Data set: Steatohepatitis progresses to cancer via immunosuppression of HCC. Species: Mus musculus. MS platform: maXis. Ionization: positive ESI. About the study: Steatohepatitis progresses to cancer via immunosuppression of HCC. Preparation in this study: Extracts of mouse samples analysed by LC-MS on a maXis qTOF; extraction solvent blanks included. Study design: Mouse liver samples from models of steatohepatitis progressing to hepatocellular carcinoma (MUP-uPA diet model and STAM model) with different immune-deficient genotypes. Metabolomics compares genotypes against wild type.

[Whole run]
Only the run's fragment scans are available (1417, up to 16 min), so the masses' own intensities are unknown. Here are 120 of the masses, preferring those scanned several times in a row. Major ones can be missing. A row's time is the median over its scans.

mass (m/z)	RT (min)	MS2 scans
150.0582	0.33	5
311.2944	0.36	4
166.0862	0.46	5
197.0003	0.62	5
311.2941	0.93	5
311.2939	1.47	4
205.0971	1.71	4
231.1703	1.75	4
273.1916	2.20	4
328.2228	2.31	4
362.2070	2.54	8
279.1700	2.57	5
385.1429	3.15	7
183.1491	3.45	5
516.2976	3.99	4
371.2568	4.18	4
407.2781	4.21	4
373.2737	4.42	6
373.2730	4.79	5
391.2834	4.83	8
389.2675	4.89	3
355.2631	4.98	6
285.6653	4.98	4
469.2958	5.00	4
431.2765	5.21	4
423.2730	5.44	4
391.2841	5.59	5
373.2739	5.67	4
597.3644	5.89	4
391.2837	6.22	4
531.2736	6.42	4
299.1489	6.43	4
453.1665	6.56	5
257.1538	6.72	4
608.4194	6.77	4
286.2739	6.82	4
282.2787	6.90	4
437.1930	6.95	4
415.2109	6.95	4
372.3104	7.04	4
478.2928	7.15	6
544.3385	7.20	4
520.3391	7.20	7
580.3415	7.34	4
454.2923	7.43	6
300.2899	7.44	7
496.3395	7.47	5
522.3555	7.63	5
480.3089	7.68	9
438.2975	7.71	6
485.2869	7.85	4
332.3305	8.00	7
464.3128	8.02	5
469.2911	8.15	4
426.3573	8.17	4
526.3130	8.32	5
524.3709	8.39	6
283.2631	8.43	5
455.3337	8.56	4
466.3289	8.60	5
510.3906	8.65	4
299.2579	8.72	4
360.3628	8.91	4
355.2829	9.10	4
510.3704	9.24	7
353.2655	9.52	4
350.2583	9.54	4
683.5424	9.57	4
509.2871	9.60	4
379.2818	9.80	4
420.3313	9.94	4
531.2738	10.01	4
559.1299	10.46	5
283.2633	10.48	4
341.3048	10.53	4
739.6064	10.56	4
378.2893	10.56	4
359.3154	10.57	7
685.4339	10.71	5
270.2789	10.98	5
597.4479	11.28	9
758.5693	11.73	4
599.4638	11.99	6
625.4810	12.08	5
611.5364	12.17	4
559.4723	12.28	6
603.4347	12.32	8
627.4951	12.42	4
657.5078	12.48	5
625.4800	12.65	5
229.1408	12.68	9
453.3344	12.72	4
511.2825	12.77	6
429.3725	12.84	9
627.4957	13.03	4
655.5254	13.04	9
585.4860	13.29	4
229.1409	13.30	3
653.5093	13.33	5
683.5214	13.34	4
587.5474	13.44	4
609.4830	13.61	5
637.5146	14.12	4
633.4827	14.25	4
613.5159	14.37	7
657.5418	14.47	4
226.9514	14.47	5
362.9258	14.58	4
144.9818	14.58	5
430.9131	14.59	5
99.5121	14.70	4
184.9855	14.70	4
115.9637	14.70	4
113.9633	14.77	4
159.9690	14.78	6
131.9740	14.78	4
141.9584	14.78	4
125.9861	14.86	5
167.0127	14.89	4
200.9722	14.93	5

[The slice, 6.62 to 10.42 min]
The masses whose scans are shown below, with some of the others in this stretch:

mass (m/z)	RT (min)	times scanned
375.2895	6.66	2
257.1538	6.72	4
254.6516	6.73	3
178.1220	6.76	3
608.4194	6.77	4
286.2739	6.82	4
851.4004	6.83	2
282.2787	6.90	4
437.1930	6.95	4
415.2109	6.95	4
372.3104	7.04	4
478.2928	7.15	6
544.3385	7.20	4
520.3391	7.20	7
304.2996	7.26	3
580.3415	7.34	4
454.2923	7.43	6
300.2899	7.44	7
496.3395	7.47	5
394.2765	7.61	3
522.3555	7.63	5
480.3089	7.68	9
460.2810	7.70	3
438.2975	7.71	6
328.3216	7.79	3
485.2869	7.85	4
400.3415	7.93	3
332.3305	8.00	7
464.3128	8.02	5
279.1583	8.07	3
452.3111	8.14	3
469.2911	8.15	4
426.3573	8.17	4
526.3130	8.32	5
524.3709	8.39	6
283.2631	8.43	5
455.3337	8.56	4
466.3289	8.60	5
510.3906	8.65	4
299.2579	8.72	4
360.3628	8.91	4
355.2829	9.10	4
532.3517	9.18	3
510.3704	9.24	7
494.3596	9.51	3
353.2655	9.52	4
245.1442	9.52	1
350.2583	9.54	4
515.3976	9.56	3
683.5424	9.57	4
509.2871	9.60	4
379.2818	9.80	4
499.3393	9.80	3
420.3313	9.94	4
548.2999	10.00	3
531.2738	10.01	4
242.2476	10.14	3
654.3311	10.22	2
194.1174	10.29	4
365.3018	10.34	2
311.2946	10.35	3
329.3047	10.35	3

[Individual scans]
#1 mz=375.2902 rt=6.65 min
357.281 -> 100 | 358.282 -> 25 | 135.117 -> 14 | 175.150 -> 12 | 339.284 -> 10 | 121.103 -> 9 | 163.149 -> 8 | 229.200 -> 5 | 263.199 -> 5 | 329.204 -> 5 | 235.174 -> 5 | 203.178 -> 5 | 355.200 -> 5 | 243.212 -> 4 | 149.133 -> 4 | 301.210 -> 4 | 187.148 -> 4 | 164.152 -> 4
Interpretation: Likely formula C24H38O3 ([M+H]+, ion C24H39O3+). Class: Steroids and steroid derivatives.
Assigned peaks:
357.281 C24H37O2+
263.199 C17H27O2+
243.212 C18H27+
203.178 C15H23+
187.148 C14H19+
163.149 C12H19+
149.133 C11H17+
135.117 C10H15+
121.103 C9H13+

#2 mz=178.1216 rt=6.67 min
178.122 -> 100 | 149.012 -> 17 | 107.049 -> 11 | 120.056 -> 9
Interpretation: The ion is C11H16NO+. This scan alone may not settle the call.
Assigned peaks:
178.122 precursor
107.049 C7H7O+

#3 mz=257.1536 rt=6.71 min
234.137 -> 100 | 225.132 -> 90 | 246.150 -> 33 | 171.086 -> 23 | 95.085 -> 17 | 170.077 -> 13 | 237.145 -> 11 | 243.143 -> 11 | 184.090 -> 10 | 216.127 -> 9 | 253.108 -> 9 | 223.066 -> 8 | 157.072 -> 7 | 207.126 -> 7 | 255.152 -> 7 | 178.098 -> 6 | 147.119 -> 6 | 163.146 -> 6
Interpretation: No annotation.

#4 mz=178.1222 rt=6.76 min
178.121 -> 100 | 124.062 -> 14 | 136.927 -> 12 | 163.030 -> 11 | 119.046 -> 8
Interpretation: Ion formula probably C11H16NO+. This scan alone may not settle the call.

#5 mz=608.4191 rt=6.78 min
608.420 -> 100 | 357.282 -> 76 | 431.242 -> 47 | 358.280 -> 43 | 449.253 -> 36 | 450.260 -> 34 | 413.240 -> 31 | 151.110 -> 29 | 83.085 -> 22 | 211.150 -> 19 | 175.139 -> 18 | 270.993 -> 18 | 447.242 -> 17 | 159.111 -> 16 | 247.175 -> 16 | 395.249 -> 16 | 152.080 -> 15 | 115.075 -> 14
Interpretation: Small ions: 83.085 C6H11+.

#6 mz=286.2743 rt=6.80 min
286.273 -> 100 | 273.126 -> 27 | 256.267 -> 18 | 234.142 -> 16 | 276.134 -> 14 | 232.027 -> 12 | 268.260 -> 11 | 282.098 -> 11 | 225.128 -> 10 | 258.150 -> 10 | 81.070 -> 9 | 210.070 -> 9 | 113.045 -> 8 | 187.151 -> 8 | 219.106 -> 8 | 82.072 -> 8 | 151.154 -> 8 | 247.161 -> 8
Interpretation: Ion formula probably C17H36NO2+.

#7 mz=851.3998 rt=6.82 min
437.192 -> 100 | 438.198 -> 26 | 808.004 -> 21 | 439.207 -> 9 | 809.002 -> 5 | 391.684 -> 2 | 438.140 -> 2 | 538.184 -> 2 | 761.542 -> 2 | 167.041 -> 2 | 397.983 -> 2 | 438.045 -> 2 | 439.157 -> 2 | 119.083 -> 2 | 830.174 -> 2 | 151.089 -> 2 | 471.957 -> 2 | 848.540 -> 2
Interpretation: Ion formula probably C48H60NaO12+.

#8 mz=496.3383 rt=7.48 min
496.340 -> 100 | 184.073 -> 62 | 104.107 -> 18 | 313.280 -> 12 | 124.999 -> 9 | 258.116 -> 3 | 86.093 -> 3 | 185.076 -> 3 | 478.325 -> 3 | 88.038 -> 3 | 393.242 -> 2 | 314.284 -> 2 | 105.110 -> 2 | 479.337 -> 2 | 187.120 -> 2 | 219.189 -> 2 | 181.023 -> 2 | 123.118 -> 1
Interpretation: Lipid: LPC 16:0 (C24H50NO7P, [M+H]+). The spectrum gives chain length, not branching or attachment site.
Assigned peaks:
496.340 precursor
478.325 C24H49NO6P+
184.073 C5H15NO4P+
124.999 C2H6O4P+
104.107 C5H14NO+
88.038 C3H6NO2+

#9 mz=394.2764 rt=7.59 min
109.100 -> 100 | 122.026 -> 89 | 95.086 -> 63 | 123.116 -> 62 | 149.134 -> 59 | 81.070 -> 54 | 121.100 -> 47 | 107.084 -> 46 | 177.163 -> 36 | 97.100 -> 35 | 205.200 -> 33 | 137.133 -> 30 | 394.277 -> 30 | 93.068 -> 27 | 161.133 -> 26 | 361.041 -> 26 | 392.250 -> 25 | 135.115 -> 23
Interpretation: Likely formula C23H39NO2S ([M+H]+, ion C23H40NO2S+). Class: Prenol lipids.
Ranked candidates for C23H39NO2S [M+H]+:
S-geranylgeranyl-cysteine, CC(C)=CCCC(C)=CCCC(C)=CCCC(C)=CCSCC(N)C(=O)O 0.46
CC(C)=CCCC(C)=CCCC(C)=CCCC(C)=CCNC(CS)C(=O)O 0.05
CC(C)=CCCC(C)=CCC(C=C(C)CCC=C(C)C)SCC(N)C(=O)O 0.05
CC(C)=CCCC(C)=CCCC(C)=CCCC(C)=CCOC(=O)C(N)CS 0.03
not listed 0.41
Assigned peaks:
394.277 precursor
177.163 C13H21+
161.133 C12H17+
149.134 C11H17+
137.133 C10H17+
123.116 C9H15+
122.026 C3H8NO2S+
121.100 C9H13+
109.100 C8H13+
107.084 C8H11+
97.100 C7H13+
95.086 C7H11+
93.068 C7H9+
81.070 C6H9+

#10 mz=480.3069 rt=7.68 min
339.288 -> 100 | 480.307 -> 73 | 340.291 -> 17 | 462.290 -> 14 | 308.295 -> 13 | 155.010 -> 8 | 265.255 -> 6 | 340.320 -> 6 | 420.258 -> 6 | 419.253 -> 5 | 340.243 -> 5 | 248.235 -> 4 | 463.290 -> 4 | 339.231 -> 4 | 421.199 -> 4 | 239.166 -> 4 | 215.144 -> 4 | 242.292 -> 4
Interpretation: LPE 18:1, C23H46NO7P, [M+H]+; lysophosphatidylethanolamine by its class-specific fragments.
Assigned peaks:
480.307 precursor
419.253 C21H40O6P+
340.320 C21H42NO2+
339.288 C21H39O3+
339.231 C16H36O5P+
308.295 C20H38NO+
265.255 C18H33O+
248.235 C17H30N+
155.010 C3H8O5P+

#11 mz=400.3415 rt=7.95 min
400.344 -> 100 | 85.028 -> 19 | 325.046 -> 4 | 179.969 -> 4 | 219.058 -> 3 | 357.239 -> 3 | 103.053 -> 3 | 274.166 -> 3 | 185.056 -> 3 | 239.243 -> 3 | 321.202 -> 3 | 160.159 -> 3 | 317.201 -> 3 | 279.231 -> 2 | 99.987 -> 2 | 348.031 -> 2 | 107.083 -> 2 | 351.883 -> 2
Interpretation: acylcarnitine; CAR 16:0; C23H45NO4; [M+H]+. Branching and the place of the chain on the backbone are not determined.
Assigned peaks:
400.344 precursor
103.053 C8H7+
85.028 C4H5O2+

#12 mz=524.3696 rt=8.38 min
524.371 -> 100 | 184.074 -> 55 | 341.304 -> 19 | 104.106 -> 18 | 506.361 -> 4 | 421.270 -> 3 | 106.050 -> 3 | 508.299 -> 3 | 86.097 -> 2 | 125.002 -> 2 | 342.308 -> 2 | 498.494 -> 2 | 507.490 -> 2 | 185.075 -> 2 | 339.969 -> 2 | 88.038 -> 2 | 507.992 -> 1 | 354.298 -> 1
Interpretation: Fragments are those of a lysophosphatidylcholine. Mass fits LPC 18:0, C26H54NO7P, as [M+H]+. Branching and the place of the chain on the backbone are not determined.
Assigned peaks:
524.371 precursor
506.361 C26H53NO6P+
421.270 C21H42O6P+
341.304 C21H41O3+
106.050 C3H8NO3+
104.106 C5H14NO+
86.097 C5H12N+

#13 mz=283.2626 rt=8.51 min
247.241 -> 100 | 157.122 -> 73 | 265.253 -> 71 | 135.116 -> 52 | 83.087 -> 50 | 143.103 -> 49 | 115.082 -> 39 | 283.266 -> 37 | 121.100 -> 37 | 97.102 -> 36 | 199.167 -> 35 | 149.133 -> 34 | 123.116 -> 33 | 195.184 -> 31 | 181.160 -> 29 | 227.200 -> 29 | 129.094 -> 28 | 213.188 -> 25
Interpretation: The ion is C18H35O2+.
Assigned peaks:
265.253 C18H33O+
247.241 C18H31+
227.200 C14H27O2+
199.167 C12H23O2+
181.160 C12H21O+
157.122 C9H17O2+
149.133 C11H17+
135.116 C10H15+
123.116 C9H15+
121.100 C9H13+
97.102 C7H13+
83.087 C6H11+

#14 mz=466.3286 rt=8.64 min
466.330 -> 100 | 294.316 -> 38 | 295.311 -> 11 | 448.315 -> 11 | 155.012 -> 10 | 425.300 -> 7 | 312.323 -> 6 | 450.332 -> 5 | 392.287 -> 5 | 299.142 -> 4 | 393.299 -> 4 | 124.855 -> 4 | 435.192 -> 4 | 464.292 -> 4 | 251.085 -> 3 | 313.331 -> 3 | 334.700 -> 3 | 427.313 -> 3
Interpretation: The ion is C23H49NO6P+.
Assigned peaks:
466.330 precursor
448.315 C23H47NO5P+
427.313 C21H48O6P+
425.300 C21H46O6P+
312.323 C20H42NO+
294.316 C20H40N+

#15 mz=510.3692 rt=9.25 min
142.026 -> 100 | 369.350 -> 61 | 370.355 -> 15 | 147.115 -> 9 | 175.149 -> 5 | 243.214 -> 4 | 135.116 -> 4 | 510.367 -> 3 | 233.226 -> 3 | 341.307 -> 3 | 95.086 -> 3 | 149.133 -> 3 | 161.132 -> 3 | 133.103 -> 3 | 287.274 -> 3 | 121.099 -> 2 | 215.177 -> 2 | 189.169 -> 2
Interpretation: [M+H]+ of C29H52NO4P; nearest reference O(C1CCC2(C)C(=CCC3C2CCC2(C)C(C(C)CCCC(C)C)CCC32)C1)P(=O)(O)OCCN, or a close isomer.
Assigned peaks:
510.367 precursor
369.350 C27H45+
287.274 C21H35+
233.226 C17H29+
215.177 C16H23+
175.149 C13H19+
161.132 C12H17+
149.133 C11H17+
147.115 C11H15+
142.026 C2H9NO4P+
135.116 C10H15+
133.103 C10H13+
95.086 C7H11+

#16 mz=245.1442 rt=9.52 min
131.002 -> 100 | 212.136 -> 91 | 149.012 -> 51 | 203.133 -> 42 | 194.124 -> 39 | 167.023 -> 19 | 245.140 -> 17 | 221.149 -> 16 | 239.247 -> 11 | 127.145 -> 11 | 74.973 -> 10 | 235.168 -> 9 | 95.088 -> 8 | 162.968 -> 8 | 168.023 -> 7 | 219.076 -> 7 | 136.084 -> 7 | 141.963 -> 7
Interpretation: Precursor loses C2H2O to 203.133.

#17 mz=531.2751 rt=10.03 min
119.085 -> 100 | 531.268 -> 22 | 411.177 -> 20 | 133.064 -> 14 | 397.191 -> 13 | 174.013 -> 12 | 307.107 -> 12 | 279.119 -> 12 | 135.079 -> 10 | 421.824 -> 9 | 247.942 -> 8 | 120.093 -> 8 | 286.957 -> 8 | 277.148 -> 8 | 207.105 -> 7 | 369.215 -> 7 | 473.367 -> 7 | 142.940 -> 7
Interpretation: Ion formula probably C33H39O6+. Another ion of the same compound would help confirm this.
Assigned peaks:
531.268 precursor
411.177 C24H27O6+
397.191 C31H25+
279.119 C22H15+
135.079 C9H11O+
133.064 C9H9O+
119.085 C9H11+

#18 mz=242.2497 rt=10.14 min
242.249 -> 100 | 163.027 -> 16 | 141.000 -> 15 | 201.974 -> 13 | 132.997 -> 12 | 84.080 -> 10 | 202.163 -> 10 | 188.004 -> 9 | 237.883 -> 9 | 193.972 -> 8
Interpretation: The ion is C15H32NO+. This scan alone may not settle the call.

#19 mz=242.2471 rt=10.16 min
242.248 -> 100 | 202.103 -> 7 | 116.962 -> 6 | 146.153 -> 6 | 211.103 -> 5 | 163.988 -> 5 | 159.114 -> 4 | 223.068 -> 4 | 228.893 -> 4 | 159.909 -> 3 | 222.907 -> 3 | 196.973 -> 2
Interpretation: The ion is C15H32NO+. This scan alone may not settle the call.

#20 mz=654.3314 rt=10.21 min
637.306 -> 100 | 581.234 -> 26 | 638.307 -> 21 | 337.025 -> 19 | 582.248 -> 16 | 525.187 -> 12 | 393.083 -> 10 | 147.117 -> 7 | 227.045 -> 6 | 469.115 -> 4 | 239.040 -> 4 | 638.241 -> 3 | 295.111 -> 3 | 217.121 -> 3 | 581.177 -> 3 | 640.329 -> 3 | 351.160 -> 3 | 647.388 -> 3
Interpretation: Ion formula probably C33H54NO8P2+. The call may need more than this one scan.
Ranked candidates for C33H50O8P2 [M+NH4]+:
CC(C)(C)c1ccc(OP2(=O)OCC3(CO2)COP(=O)(Oc2ccc(C(C)(C)C)cc2C(C)(C)C)OC3)c(C(C)(C)C)c1 0.30
not listed 0.70
Assigned peaks:
637.306 C33H51O8P2+
469.115 C21H27O8P2+
393.083 C15H23O8P2+
227.045 C10H12O4P+
147.117 C11H15+

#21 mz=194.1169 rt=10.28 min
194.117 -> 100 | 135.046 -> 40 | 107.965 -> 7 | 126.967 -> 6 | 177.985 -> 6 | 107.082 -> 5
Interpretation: The ion is C11H16NO2+. This scan alone may not settle the call.

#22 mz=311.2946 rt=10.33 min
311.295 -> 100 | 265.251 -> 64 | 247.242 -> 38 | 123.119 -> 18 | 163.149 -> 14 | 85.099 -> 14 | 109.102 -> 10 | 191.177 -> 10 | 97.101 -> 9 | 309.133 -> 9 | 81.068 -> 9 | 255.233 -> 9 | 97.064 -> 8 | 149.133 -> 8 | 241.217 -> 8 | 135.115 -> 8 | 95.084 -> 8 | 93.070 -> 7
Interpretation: Likely formula C20H38O2 ([M+H]+, ion C20H39O2+).
Assigned peaks:
311.295 precursor
265.251 C18H33O+
255.233 C16H31O2+
247.242 C18H31+
241.217 C15H29O2+
163.149 C12H19+
149.133 C11H17+
135.115 C10H15+
109.102 C8H13+
97.101 C7H13+
97.064 C6H9O+
95.084 C7H11+
93.070 C7H9+
81.068 C6H9+

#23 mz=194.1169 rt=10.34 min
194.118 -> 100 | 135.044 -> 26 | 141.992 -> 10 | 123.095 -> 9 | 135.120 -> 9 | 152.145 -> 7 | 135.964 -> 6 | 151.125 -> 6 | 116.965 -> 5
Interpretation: Ion formula probably C11H16NO2+. This scan alone may not settle the call.

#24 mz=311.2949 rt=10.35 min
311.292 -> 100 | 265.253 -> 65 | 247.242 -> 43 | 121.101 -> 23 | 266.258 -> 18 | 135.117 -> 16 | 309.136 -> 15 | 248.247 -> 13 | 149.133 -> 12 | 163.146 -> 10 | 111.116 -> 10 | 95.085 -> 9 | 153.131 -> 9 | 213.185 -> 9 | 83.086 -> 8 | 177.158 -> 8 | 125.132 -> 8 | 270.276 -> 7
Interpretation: A weak lead: FA 18:1 ethyl ester, C20H38O2, [M+H]+.
Assigned peaks:
311.292 precursor
265.253 C18H33O+
247.242 C18H31+
213.185 C13H25O2+
149.133 C11H17+
135.117 C10H15+
125.132 C9H17+
121.101 C9H13+
111.116 C8H15+
95.085 C7H11+
83.086 C6H11+

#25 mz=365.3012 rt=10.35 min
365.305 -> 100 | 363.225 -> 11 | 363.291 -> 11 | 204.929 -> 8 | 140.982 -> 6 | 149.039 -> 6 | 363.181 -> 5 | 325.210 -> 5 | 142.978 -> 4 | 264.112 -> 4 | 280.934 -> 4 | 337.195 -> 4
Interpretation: Ion formula probably C21H42NaO3+. This scan alone may not settle the call.

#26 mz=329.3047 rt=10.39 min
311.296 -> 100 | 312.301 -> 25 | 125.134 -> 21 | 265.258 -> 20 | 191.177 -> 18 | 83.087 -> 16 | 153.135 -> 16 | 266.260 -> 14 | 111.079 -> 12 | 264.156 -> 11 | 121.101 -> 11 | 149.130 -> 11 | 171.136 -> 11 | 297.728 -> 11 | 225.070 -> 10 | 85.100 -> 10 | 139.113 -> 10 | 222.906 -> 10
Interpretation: The ion is C20H41O3+.

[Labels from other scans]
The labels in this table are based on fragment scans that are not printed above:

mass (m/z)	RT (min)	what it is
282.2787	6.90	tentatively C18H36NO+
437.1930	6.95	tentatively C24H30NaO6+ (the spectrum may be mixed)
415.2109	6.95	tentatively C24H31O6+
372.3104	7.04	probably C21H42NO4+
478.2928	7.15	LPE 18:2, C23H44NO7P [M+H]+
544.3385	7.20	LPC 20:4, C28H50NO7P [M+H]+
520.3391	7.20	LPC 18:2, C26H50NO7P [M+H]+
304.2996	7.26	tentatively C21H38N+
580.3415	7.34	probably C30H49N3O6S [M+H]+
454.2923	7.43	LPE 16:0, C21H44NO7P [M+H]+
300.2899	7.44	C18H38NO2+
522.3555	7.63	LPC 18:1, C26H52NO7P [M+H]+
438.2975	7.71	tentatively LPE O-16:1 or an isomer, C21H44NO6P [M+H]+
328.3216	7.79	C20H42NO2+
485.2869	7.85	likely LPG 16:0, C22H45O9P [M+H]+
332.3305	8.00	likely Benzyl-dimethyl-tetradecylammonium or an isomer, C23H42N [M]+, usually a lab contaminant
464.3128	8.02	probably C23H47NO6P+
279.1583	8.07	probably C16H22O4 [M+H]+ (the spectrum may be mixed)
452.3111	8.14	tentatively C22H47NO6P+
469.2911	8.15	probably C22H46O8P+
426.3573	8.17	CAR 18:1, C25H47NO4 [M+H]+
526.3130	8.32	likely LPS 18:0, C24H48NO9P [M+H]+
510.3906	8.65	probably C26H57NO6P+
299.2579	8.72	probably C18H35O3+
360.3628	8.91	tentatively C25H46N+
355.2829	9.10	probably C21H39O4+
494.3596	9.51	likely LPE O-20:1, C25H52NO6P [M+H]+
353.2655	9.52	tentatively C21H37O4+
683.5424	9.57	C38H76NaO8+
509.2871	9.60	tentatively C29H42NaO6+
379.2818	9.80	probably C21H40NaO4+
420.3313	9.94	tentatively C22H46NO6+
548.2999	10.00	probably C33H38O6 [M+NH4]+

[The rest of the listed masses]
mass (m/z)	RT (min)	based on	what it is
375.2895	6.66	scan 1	probably C24H38O3 [M+H]+
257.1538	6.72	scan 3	unassigned
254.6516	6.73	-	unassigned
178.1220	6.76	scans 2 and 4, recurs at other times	probably C11H16NO+ (perhaps background, or a peak's tail)
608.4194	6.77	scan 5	unassigned
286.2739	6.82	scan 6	tentatively C17H36NO2+
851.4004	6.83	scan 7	tentatively C48H60NaO12+
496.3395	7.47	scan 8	LPC 16:0, C24H50NO7P [M+H]+
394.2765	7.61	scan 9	probably C23H39NO2S [M+H]+
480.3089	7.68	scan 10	LPE 18:1, C23H46NO7P [M+H]+
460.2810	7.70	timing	probably [M+Na]+ of the molecule that gives 438.2975 (tentatively LPE O-16:1 or an isomer)
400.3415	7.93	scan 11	CAR 16:0, C23H45NO4 [M+H]+
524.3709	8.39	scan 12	LPC 18:0, C26H54NO7P [M+H]+
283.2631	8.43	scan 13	C18H35O2+
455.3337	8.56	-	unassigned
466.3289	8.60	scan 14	C23H49NO6P+
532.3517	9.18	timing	probably [M+Na]+ of the molecule that gives 510.3704 (C29H52NO4P)
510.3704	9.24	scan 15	tentatively CC(C)CCCC(C)C1CCC2C3CC=C4CC(OP(=O)(O)OCCN)CCC4(C)C3CCC12C or an isomer, C29H52NO4P [M+H]+
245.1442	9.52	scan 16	unassigned
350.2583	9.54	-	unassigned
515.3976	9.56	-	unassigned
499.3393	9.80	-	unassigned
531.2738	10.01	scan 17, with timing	probably [M+H]+ of the molecule that gives 548.2999 (C33H38O6)
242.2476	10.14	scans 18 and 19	probably C15H32NO+
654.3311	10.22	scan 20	tentatively C33H54NO8P2+
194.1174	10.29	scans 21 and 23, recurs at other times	probably C11H16NO2+ (perhaps background, or a peak's tail)
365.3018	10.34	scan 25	tentatively C21H42NaO3+
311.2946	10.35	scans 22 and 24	tentatively FA 18:1 ethyl ester, C20H38O2 [M+H]+
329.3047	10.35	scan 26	probably C20H41O3+

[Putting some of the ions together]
- At 7.71 min, 2 masses probably come from one molecule, tentatively LPE O-16:1 or an isomer (C21H44NO6P): 438.2975 [M+H]+ and 460.2810 [M+Na]+.
- At 9.24 min, 2 masses probably come from one molecule, tentatively CC(C)CCCC(C)C1CCC2C3CC=C4CC(OP(=O)(O)OCCN)CCC4(C)C3CCC12C or an isomer (C29H52NO4P): 510.3704 [M+H]+ and 532.3517 [M+Na]+.
- At 10.00 min, 2 masses probably come from one molecule, C33H38O6: 548.2999 [M+NH4]+ and 531.2738 [M+H]+.